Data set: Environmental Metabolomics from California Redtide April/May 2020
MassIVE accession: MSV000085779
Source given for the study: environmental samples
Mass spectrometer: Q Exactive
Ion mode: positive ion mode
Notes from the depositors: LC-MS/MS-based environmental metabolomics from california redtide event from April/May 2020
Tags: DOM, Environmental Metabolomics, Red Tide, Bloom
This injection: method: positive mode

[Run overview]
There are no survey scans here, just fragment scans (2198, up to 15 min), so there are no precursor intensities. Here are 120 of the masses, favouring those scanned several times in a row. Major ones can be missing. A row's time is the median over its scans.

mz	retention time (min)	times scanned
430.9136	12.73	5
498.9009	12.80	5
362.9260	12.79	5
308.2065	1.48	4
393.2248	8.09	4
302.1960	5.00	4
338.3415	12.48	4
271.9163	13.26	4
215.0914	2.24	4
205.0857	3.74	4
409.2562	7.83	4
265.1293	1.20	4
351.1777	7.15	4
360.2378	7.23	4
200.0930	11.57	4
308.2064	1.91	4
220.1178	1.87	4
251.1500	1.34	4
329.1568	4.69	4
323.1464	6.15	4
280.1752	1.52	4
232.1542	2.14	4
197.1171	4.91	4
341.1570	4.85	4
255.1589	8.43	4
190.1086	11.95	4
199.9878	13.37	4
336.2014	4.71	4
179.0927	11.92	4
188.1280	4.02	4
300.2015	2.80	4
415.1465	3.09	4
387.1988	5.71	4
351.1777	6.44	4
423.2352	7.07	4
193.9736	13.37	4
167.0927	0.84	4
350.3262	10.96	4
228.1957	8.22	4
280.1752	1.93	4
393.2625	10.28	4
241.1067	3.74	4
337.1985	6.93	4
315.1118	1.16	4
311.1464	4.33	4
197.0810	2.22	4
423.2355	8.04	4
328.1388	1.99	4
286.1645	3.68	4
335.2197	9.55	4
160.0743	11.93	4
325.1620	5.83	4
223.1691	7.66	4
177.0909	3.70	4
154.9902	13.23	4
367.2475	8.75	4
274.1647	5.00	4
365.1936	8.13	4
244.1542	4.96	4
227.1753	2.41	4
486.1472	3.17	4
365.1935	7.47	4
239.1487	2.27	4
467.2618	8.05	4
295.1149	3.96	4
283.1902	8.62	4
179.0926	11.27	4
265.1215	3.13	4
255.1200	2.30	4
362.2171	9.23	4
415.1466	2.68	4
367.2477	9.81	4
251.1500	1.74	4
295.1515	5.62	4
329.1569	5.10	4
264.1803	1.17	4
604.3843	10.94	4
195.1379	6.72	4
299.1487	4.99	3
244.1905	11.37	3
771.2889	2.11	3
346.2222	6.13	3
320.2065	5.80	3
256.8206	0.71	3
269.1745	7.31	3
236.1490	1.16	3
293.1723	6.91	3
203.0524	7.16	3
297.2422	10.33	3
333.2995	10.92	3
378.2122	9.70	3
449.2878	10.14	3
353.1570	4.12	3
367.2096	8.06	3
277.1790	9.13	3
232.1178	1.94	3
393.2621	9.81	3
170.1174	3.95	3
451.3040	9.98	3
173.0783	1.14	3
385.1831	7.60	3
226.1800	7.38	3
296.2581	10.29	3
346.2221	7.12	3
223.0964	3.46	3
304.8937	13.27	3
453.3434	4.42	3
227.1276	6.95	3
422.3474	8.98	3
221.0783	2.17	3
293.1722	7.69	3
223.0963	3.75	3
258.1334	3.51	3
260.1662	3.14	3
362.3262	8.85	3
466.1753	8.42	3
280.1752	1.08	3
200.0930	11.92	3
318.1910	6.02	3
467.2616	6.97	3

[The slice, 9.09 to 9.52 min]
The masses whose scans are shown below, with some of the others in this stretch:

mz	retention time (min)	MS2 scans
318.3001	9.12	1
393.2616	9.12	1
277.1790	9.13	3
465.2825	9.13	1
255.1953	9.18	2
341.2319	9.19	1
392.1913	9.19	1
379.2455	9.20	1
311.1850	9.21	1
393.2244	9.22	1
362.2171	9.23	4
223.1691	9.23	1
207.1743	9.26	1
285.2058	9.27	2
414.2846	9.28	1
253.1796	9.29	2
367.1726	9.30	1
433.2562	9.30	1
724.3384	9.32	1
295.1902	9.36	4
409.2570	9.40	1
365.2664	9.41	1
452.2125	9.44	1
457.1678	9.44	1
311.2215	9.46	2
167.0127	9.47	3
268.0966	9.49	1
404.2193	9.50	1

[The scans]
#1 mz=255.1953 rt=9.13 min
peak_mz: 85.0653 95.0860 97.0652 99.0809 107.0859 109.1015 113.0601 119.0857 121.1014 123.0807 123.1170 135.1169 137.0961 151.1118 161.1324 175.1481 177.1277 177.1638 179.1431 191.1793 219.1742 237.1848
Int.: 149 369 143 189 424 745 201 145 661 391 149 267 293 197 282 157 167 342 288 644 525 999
Ion formula C15H27O3+; adduct and structure open.
Assigned peaks:
237.1848 = C15H25O2+ loss of H2O
219.1742 = C15H23O+ loss of 2 H2O
191.1793 = C14H23+ loss of CH2O2 + H2O
179.1431 = C12H19O+ loss of C3H8O2
177.1638 = C13H21+ loss of C2H6O3
177.1277 = C12H17O+
175.1481 = C13H19+
161.1324 = C12H17+
151.1118 = C10H15O+
135.1169 = C10H15+
123.1170 = C9H15+
119.0857 = C9H11+
113.0601 = C6H9O2+
109.1015 = C8H13+
107.0859 = C8H11+
99.0809 = C6H11O+
97.0652 = C6H9O+
95.0860 = C7H11+
85.0653 = C5H9O+

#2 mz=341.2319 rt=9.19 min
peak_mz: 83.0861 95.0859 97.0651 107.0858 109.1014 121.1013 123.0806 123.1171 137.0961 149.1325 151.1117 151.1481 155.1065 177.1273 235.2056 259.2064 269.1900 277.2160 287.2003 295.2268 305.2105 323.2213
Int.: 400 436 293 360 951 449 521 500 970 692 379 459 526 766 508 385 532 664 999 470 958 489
C19H33O5+; most likely C19H32O5 as [M+H]+. No structure assigned.
Assigned peaks:
295.2268 = C18H31O3+ loss of CH2O2
287.2003 = C19H27O2+ loss of 3 H2O
277.2160 = C18H29O2+ loss of CH2O2 + H2O
269.1900 = C19H25O+
259.2064 = C18H27O+
235.2056 = C16H27O+
177.1273 = C12H17O+
155.1065 = C9H15O2+
151.1481 = C11H19+
151.1117 = C10H15O+
149.1325 = C11H17+
123.1171 = C9H15+
109.1014 = C8H13+
107.0858 = C8H11+
97.0651 = C6H9O+
95.0859 = C7H11+
83.0861 = C6H11+

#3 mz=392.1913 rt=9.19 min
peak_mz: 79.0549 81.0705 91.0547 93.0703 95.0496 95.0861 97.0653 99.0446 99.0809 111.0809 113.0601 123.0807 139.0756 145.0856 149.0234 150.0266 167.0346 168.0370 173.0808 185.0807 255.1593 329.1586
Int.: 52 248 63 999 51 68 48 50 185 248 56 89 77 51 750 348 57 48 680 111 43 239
Best ion formula, uncertain: C17H30NO9+.
Assigned peaks:
255.1593 = C14H23O4+
185.0807 = C9H13O4+
173.0808 = C8H13O4+
167.0346 = C8H7O4+
149.0234 = C8H5O3+
145.0856 = C7H13O3+
139.0756 = C8H11O2+
113.0601 = C6H9O2+
111.0809 = C7H11O+
99.0809 = C6H11O+
99.0446 = C5H7O2+
97.0653 = C6H9O+
95.0861 = C7H11+
95.0496 = C6H7O+
93.0703 = C7H9+
91.0547 = C7H7+
81.0705 = C6H9+
79.0549 = C6H7+

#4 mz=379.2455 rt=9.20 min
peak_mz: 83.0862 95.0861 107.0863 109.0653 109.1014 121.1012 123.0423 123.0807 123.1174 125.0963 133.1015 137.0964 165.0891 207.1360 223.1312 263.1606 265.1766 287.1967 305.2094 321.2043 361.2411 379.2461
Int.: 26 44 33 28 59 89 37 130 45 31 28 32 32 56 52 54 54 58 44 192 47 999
Low-mass fragments fit 133.1015 C10H13+, 125.0963 C8H13O+, 123.1174 C9H15+, 109.1014 C8H13+, 109.0653 C7H9O+, 95.0861 C7H11+.

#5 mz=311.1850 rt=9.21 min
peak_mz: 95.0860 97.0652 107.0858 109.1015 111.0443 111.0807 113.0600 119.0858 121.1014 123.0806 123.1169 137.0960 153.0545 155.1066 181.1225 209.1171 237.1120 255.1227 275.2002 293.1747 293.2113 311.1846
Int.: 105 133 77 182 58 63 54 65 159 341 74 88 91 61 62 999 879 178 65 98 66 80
Best ion formula, uncertain: C17H27O5+. A better scan would help confirm this.
Assigned peaks:
311.1846 = C17H27O5+ precursor
293.1747 = C17H25O4+ loss of H2O
255.1227 = C13H19O5+ loss of C4H8
237.1120 = C13H17O4+ loss of C4H10O
209.1171 = C12H17O3+
181.1225 = C11H17O2+
155.1066 = C9H15O2+
153.0545 = C8H9O3+
123.1169 = C9H15+
119.0858 = C9H11+
113.0600 = C6H9O2+
111.0807 = C7H11O+
111.0443 = C6H7O2+
109.1015 = C8H13+
107.0858 = C8H11+
97.0652 = C6H9O+
95.0860 = C7H11+

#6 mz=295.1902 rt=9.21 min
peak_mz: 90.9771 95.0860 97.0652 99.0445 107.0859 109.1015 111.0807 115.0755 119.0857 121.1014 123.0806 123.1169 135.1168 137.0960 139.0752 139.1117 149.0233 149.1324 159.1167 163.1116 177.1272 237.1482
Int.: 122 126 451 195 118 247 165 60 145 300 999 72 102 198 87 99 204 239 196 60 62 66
Ion formula C17H27O4+; adduct and structure open.
Assigned peaks:
237.1482 = C14H21O3+ loss of C3H6O
177.1272 = C12H17O+
163.1116 = C11H15O+
159.1167 = C12H15+
149.1324 = C11H17+
149.0233 = C8H5O3+
139.1117 = C9H15O+
139.0752 = C8H11O2+
135.1168 = C10H15+
123.1169 = C9H15+
119.0857 = C9H11+
115.0755 = C6H11O2+
111.0807 = C7H11O+
109.1015 = C8H13+
107.0859 = C8H11+
99.0445 = C5H7O2+
97.0652 = C6H9O+
95.0860 = C7H11+

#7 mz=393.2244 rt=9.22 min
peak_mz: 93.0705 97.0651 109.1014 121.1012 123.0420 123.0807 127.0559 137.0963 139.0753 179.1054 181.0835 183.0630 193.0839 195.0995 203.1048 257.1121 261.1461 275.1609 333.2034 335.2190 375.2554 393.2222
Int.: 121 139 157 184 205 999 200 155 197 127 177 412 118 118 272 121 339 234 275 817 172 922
C20H34NaO6+; most likely C20H34O6 as [M+Na]+. No structure assigned.
Assigned peaks:
393.2222 = C20H34NaO6+ precursor
335.2190 = C18H32NaO4+ loss of C2H2O2
333.2034 = C18H30NaO4+ loss of C2H4O2
261.1461 = C14H22NaO3+
203.1048 = C11H16NaO2+
195.0995 = C9H16NaO3+
193.0839 = C9H14NaO3+
183.0630 = C7H12NaO4+
181.0835 = C8H14NaO3+
179.1054 = C9H16NaO2+
139.0753 = C8H11O2+
123.0420 = C5H8NaO2+
109.1014 = C8H13+
97.0651 = C6H9O+
93.0705 = C7H9+

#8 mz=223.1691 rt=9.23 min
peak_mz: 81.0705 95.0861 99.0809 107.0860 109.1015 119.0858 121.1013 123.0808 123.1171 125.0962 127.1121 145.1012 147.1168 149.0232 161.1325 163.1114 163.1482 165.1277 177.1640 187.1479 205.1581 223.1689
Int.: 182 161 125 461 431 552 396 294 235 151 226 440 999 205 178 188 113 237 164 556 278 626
C14H23O2+; most likely C14H22O2 as [M+H]+. No structure assigned.
Assigned peaks:
223.1689 = C14H23O2+ precursor
205.1581 = C14H21O+ loss of H2O
187.1479 = C14H19+ loss of 2 H2O
177.1640 = C13H21+ loss of CH2O2
165.1277 = C11H17O+ loss of C3H6O
163.1482 = C12H19+ loss of C2H4O2
163.1114 = C11H15O+ loss of C3H8O
161.1325 = C12H17+ loss of C2H6O2
147.1168 = C11H15+ loss of C3H8O2
145.1012 = C11H13+
127.1121 = C8H15O+ loss of C6H8O
125.0962 = C8H13O+ loss of C6H10O
123.1171 = C9H15+
119.0858 = C9H11+
109.1015 = C8H13+
107.0860 = C8H11+
99.0809 = C6H11O+
95.0861 = C7H11+
81.0705 = C6H9+

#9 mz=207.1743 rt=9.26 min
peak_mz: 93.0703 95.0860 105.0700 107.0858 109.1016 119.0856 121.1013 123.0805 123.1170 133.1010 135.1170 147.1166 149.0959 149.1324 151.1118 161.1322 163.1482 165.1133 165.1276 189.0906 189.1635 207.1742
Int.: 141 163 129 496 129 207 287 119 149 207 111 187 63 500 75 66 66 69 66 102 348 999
Ion formula C14H23O+; adduct and structure open.
Assigned peaks:
207.1742 = C14H23O+ precursor
189.1635 = C14H21+ loss of H2O
165.1276 = C11H17O+ loss of C3H6
163.1482 = C12H19+ loss of C2H4O
161.1322 = C12H17+ loss of C2H6O
151.1118 = C10H15O+ loss of C4H8
149.1324 = C11H17+ loss of C3H6O
149.0959 = C10H13O+ loss of C4H10
147.1166 = C11H15+ loss of C3H8O
135.1170 = C10H15+ loss of C4H8O
133.1010 = C10H13+ loss of C4H10O
123.1170 = C9H15+ loss of C5H8O
119.0856 = C9H11+ loss of C5H12O
109.1016 = C8H13+ loss of C6H10O
107.0858 = C8H11+
105.0700 = C8H9+
95.0860 = C7H11+
93.0703 = C7H9+

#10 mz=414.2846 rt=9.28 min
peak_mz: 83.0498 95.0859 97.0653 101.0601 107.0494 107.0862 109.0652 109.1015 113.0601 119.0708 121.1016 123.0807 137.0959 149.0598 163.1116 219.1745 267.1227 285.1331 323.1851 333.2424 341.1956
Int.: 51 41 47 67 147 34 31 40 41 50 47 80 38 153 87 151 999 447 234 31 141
Ion formula C22H40NO6+; adduct and structure open. Some main peaks are unassigned, so the spectrum may be mixed.

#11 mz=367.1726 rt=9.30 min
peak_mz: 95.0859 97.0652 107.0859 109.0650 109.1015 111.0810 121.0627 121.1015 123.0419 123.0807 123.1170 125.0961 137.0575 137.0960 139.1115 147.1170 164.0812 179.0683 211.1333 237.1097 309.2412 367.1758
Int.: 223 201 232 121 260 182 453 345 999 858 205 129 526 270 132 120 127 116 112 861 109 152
C17H28NaO7+; most likely C17H28O7 as [M+Na]+. No structure assigned.
Assigned peaks:
367.1758 = C17H28NaO7+ precursor
237.1097 = C11H18NaO4+
211.1333 = C12H19O3+
179.0683 = C8H12NaO3+
147.1170 = C11H15+
139.1115 = C9H15O+
137.0575 = C6H10NaO2+
125.0961 = C8H13O+
123.1170 = C9H15+
123.0419 = C5H8NaO2+
121.0627 = C6H10NaO+
111.0810 = C7H11O+
109.1015 = C8H13+
109.0650 = C7H9O+
107.0859 = C8H11+
97.0652 = C6H9O+
95.0859 = C7H11+

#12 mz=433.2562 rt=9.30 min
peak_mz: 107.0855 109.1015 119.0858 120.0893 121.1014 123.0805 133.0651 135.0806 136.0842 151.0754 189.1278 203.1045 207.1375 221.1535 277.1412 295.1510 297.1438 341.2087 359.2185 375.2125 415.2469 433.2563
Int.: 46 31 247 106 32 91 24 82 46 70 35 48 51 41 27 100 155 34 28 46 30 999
Best ion formula, uncertain: C23H38NaO6+. Another ion of the same compound would help confirm this.
Assigned peaks:
433.2563 = C23H38NaO6+ precursor
415.2469 = C23H36NaO5+ loss of H2O
341.2087 = C20H30NaO3+ loss of C3H8O3
277.1412 = C14H22NaO4+
221.1535 = C14H21O2+
207.1375 = C13H19O2+
203.1045 = C11H16NaO2+
189.1278 = C13H17O+
151.0754 = C9H11O2+
135.0806 = C9H11O+
133.0651 = C9H9O+
119.0858 = C9H11+
109.1015 = C8H13+
107.0855 = C8H11+

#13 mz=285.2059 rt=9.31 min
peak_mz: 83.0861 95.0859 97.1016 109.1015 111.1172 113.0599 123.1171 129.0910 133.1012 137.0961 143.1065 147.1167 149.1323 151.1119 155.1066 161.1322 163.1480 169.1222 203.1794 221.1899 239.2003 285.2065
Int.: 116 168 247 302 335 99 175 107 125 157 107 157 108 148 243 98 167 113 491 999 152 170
Ion formula C16H29O4+; adduct and structure open.
Assigned peaks:
285.2065 = C16H29O4+ precursor
239.2003 = C15H27O2+ loss of CH2O2
221.1899 = C15H25O+ loss of CH2O2 + H2O
203.1794 = C15H23+
169.1222 = C10H17O2+
163.1480 = C12H19+
155.1066 = C9H15O2+
151.1119 = C10H15O+
149.1323 = C11H17+
147.1167 = C11H15+
143.1065 = C8H15O2+
133.1012 = C10H13+
129.0910 = C7H13O2+
123.1171 = C9H15+
113.0599 = C6H9O2+
111.1172 = C8H15+
109.1015 = C8H13+
97.1016 = C7H13+
95.0859 = C7H11+
83.0861 = C6H11+

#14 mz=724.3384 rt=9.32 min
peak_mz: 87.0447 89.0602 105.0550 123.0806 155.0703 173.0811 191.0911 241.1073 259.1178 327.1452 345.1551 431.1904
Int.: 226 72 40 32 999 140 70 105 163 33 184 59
C32H54NO17+; most likely C32H50O17 as [M+NH4]+. No structure assigned. Likely class: Carboxylic acids and derivatives.
Assigned peaks:
345.1551 = C16H25O8+
259.1178 = C12H19O6+
241.1073 = C12H17O5+
191.0911 = C8H15O5+
173.0811 = C8H13O4+
155.0703 = C8H11O3+
105.0550 = C4H9O3+
89.0602 = C4H9O2+
87.0447 = C4H7O2+
Chance of each structure for C32H50O17 [M+NH4]+:
CC(O)CC(=O)OC(C)CC(=O)OC(C)CC(=O)OC(C)CC(=O)OC(C)CC(=O)OC(C)CC(=O)OC(C)CC(=O)OC(C)CC(=O)O (in silico), p=24%
other, p=76%

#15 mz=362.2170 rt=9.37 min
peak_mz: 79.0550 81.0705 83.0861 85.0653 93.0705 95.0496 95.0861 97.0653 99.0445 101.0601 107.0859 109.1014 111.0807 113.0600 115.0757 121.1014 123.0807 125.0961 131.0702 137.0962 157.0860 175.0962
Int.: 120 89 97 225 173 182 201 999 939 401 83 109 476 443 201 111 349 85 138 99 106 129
Appears at about the same time as scan 11, and the two masses fit one molecule, C17H28O7, as [M+Na]+ there and [M+NH4]+ here. The ion is then C17H32NO7+.
Assigned peaks:
175.0962 = C8H15O4+
157.0860 = C8H13O3+
131.0702 = C6H11O3+
125.0961 = C8H13O+
115.0757 = C6H11O2+
113.0600 = C6H9O2+
111.0807 = C7H11O+
109.1014 = C8H13+
107.0859 = C8H11+
101.0601 = C5H9O2+
99.0445 = C5H7O2+
97.0653 = C6H9O+
95.0861 = C7H11+
95.0496 = C6H7O+
93.0705 = C7H9+
85.0653 = C5H9O+
83.0861 = C6H11+
81.0705 = C6H9+
79.0550 = C6H7+

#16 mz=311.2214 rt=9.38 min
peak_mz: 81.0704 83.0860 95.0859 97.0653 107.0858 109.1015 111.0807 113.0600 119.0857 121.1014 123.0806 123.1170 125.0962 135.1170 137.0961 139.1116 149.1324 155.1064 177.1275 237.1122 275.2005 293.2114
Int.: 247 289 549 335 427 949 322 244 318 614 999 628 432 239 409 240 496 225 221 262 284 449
Ion formula C18H31O4+; adduct and structure open.
Assigned peaks:
293.2114 = C18H29O3+ loss of H2O
275.2005 = C18H27O2+ loss of 2 H2O
177.1275 = C12H17O+
155.1064 = C9H15O2+
149.1324 = C11H17+
139.1116 = C9H15O+
135.1170 = C10H15+
125.0962 = C8H13O+
123.1170 = C9H15+
119.0857 = C9H11+
113.0600 = C6H9O2+
111.0807 = C7H11O+
109.1015 = C8H13+
107.0858 = C8H11+
97.0653 = C6H9O+
95.0859 = C7H11+
83.0860 = C6H11+
81.0704 = C6H9+

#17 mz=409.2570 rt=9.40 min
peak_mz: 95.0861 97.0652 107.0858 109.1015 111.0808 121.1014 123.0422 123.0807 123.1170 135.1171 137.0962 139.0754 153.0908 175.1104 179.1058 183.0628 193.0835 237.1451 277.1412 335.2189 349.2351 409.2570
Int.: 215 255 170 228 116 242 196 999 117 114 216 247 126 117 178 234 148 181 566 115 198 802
Low-mass fragments fit 135.1171 C10H15+, 123.1170 C9H15+, 111.0808 C7H11O+, 109.1015 C8H13+, 107.0858 C8H11+, 97.0652 C6H9O+, 95.0861 C7H11+.

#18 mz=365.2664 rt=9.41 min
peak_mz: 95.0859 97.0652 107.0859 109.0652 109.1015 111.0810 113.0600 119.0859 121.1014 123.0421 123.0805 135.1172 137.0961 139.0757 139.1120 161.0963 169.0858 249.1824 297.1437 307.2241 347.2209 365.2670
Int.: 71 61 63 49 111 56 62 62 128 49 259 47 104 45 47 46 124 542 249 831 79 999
Candidate ion formulas, none certain: C20H36F3O2+ 0.14. Low-mass fragments fit 139.1120 C9H15O+, 139.0757 C8H11O2+, 135.1172 C10H15+, 119.0859 C9H11+, 113.0600 C6H9O2+, 111.0810 C7H11O+, 109.1015 C8H13+, 109.0652 C7H9O+, 107.0859 C8H11+, 97.0652 C6H9O+, 95.0859 C7H11+.

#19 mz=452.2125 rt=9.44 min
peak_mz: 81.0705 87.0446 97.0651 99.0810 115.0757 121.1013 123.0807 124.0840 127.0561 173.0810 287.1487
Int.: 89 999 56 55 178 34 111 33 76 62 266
Candidate ion formulas, none certain: C19H34NO11+ 0.83. The first would be C19H30O11 as [M+NH4]+. Assuming C19H34NO11+: fragment formulas: 287.1487 C14H23O6+, 173.0810 C8H13O4+, 115.0757 C6H11O2+, 99.0810 C6H11O+, 97.0651 C6H9O+, 87.0446 C4H7O2+, 81.0705 C6H9+.

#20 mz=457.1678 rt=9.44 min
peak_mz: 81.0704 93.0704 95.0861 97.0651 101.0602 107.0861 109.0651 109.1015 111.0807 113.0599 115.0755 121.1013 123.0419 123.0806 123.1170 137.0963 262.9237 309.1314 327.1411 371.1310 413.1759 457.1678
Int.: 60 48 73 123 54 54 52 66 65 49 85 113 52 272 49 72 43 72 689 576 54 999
Candidate ion formulas, none certain: C25H29O6S+ 0.24. Low-mass fragments fit 123.1170 C9H15+, 115.0755 C6H11O2+, 113.0599 C6H9O2+, 111.0807 C7H11O+, 109.1015 C8H13+, 109.0651 C7H9O+, 107.0861 C8H11+, 101.0602 C5H9O2+, 97.0651 C6H9O+, 95.0861 C7H11+, 93.0704 C7H9+, 81.0704 C6H9+.

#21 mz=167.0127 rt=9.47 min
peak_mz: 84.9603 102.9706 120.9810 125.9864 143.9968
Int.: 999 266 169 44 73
Reads as inorganic or metal-containing ion.

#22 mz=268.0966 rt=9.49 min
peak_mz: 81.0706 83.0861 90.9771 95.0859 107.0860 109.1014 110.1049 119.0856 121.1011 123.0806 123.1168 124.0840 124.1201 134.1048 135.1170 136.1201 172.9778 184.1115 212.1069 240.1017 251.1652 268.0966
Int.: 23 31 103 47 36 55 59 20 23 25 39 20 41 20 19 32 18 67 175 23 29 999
Best ion formula, uncertain: C16H14NO3+.

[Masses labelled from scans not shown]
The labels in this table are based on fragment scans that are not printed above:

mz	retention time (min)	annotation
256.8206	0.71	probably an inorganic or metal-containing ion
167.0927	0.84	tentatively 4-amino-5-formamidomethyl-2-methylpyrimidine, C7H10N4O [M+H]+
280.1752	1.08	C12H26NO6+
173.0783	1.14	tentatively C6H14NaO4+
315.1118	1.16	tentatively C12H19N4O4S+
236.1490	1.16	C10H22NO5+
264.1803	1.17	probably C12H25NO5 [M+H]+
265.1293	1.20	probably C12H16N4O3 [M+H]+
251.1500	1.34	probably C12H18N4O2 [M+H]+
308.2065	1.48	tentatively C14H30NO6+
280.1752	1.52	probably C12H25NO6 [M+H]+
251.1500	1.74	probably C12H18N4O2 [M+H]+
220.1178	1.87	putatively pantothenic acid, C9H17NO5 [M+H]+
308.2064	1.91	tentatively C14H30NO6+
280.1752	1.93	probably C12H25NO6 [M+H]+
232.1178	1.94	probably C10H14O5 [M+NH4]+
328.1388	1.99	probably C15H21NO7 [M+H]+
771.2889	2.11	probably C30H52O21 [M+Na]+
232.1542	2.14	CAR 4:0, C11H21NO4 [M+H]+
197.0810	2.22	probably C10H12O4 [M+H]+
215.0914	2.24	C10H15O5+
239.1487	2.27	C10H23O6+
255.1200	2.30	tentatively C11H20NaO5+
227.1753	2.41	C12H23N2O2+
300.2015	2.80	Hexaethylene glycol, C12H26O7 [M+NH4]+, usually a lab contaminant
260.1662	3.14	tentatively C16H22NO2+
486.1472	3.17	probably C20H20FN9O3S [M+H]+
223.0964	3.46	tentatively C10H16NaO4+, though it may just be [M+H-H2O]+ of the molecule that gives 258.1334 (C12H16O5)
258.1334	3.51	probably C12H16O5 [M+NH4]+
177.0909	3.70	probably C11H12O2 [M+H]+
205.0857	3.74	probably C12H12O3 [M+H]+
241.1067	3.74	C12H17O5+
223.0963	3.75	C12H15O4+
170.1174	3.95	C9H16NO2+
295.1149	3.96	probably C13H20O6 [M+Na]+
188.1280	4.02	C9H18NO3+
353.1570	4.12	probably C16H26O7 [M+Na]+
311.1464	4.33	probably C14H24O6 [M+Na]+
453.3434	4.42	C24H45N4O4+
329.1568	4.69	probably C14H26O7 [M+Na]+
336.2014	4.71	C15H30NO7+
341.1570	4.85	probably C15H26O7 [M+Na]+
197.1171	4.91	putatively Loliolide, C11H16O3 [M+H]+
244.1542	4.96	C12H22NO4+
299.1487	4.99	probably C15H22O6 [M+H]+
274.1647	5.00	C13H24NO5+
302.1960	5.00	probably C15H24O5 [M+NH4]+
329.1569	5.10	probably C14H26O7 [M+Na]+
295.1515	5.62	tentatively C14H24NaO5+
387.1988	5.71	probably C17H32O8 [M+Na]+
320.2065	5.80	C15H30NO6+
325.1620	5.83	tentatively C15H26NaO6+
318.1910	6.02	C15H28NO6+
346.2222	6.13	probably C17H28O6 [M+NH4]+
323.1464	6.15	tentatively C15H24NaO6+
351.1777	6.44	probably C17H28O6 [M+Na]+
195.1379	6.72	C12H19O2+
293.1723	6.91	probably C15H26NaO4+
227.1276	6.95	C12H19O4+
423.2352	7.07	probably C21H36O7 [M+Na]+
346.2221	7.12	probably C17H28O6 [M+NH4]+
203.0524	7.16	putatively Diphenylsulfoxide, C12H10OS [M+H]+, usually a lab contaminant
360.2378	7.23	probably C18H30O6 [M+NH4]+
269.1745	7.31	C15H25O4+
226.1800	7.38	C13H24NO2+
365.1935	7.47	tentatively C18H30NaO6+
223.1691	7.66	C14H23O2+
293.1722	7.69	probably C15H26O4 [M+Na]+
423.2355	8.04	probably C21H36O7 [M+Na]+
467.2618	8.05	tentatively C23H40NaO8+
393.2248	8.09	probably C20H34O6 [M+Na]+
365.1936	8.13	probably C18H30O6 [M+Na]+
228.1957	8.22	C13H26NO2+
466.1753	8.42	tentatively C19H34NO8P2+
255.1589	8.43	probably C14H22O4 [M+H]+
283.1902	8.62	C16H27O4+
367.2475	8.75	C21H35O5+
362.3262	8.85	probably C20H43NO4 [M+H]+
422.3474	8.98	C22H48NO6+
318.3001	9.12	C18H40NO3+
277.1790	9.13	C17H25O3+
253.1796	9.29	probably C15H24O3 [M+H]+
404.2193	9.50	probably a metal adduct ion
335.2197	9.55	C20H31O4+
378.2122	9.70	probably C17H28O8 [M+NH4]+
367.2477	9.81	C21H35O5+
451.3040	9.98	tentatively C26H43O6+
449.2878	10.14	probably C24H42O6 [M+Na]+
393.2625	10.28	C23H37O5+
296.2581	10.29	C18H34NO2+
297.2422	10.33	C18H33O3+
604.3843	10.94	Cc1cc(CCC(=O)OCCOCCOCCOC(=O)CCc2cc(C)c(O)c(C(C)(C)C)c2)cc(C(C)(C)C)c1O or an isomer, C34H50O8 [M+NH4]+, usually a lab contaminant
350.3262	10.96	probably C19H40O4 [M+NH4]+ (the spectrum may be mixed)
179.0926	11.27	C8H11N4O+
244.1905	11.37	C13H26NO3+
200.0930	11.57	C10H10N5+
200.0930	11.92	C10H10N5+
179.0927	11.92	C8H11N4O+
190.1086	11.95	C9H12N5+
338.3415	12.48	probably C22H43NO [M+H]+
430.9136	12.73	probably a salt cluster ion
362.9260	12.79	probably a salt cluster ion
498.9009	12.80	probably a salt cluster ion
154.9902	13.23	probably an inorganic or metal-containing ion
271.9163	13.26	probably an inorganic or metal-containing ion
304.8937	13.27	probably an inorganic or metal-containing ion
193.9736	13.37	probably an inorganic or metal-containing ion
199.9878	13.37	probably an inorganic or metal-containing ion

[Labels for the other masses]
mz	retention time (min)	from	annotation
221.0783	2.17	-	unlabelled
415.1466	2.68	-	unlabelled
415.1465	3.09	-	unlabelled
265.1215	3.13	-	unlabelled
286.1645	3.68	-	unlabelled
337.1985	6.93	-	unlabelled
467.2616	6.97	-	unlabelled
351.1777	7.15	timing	probably [M+Na]+ of the molecule that gives 346.2221 (C17H28O6)
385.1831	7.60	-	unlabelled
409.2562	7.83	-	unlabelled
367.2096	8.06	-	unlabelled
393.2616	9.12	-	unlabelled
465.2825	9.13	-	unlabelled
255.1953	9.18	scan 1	C15H27O3+
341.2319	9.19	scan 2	probably C19H32O5 [M+H]+
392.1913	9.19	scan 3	tentatively C17H30NO9+
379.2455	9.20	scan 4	unlabelled
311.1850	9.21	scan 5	tentatively C17H27O5+
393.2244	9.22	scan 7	probably C20H34O6 [M+Na]+
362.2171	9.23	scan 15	probably C17H28O7 [M+NH4]+
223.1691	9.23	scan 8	probably C14H22O2 [M+H]+
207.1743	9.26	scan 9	C14H23O+
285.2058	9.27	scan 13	C16H29O4+
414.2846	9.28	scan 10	probably C22H40NO6+ (the spectrum may be mixed)
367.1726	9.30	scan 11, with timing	probably [M+Na]+ of the molecule that gives 362.2171 (C17H28O7)
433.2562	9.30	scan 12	tentatively C23H38NaO6+
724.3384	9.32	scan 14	probably C32H50O17 [M+NH4]+
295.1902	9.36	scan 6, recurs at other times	C17H27O4+ (perhaps background, or a peak's tail)
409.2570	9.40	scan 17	unlabelled
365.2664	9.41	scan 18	unlabelled
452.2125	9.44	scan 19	unlabelled
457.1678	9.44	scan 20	unlabelled
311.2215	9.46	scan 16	C18H31O4+
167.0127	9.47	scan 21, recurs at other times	probably an inorganic or metal-containing ion (perhaps background, or a peak's tail)
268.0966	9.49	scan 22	tentatively C16H14NO3+
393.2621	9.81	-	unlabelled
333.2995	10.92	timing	probably [M+H]+ of the molecule that gives 350.3262 (C19H40O4)
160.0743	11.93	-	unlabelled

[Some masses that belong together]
- At 7.12 min, 2 masses probably come from one molecule, C17H28O6: 346.2221 [M+NH4]+ and 351.1777 [M+Na]+.
- At 9.23 min, 2 masses probably come from one molecule, C17H28O7: 362.2171 [M+NH4]+ and 367.1726 [M+Na]+.
- At 10.96 min, 2 masses probably come from one molecule, C19H40O4: 350.3262 [M+NH4]+ and 333.2995 [M+H]+.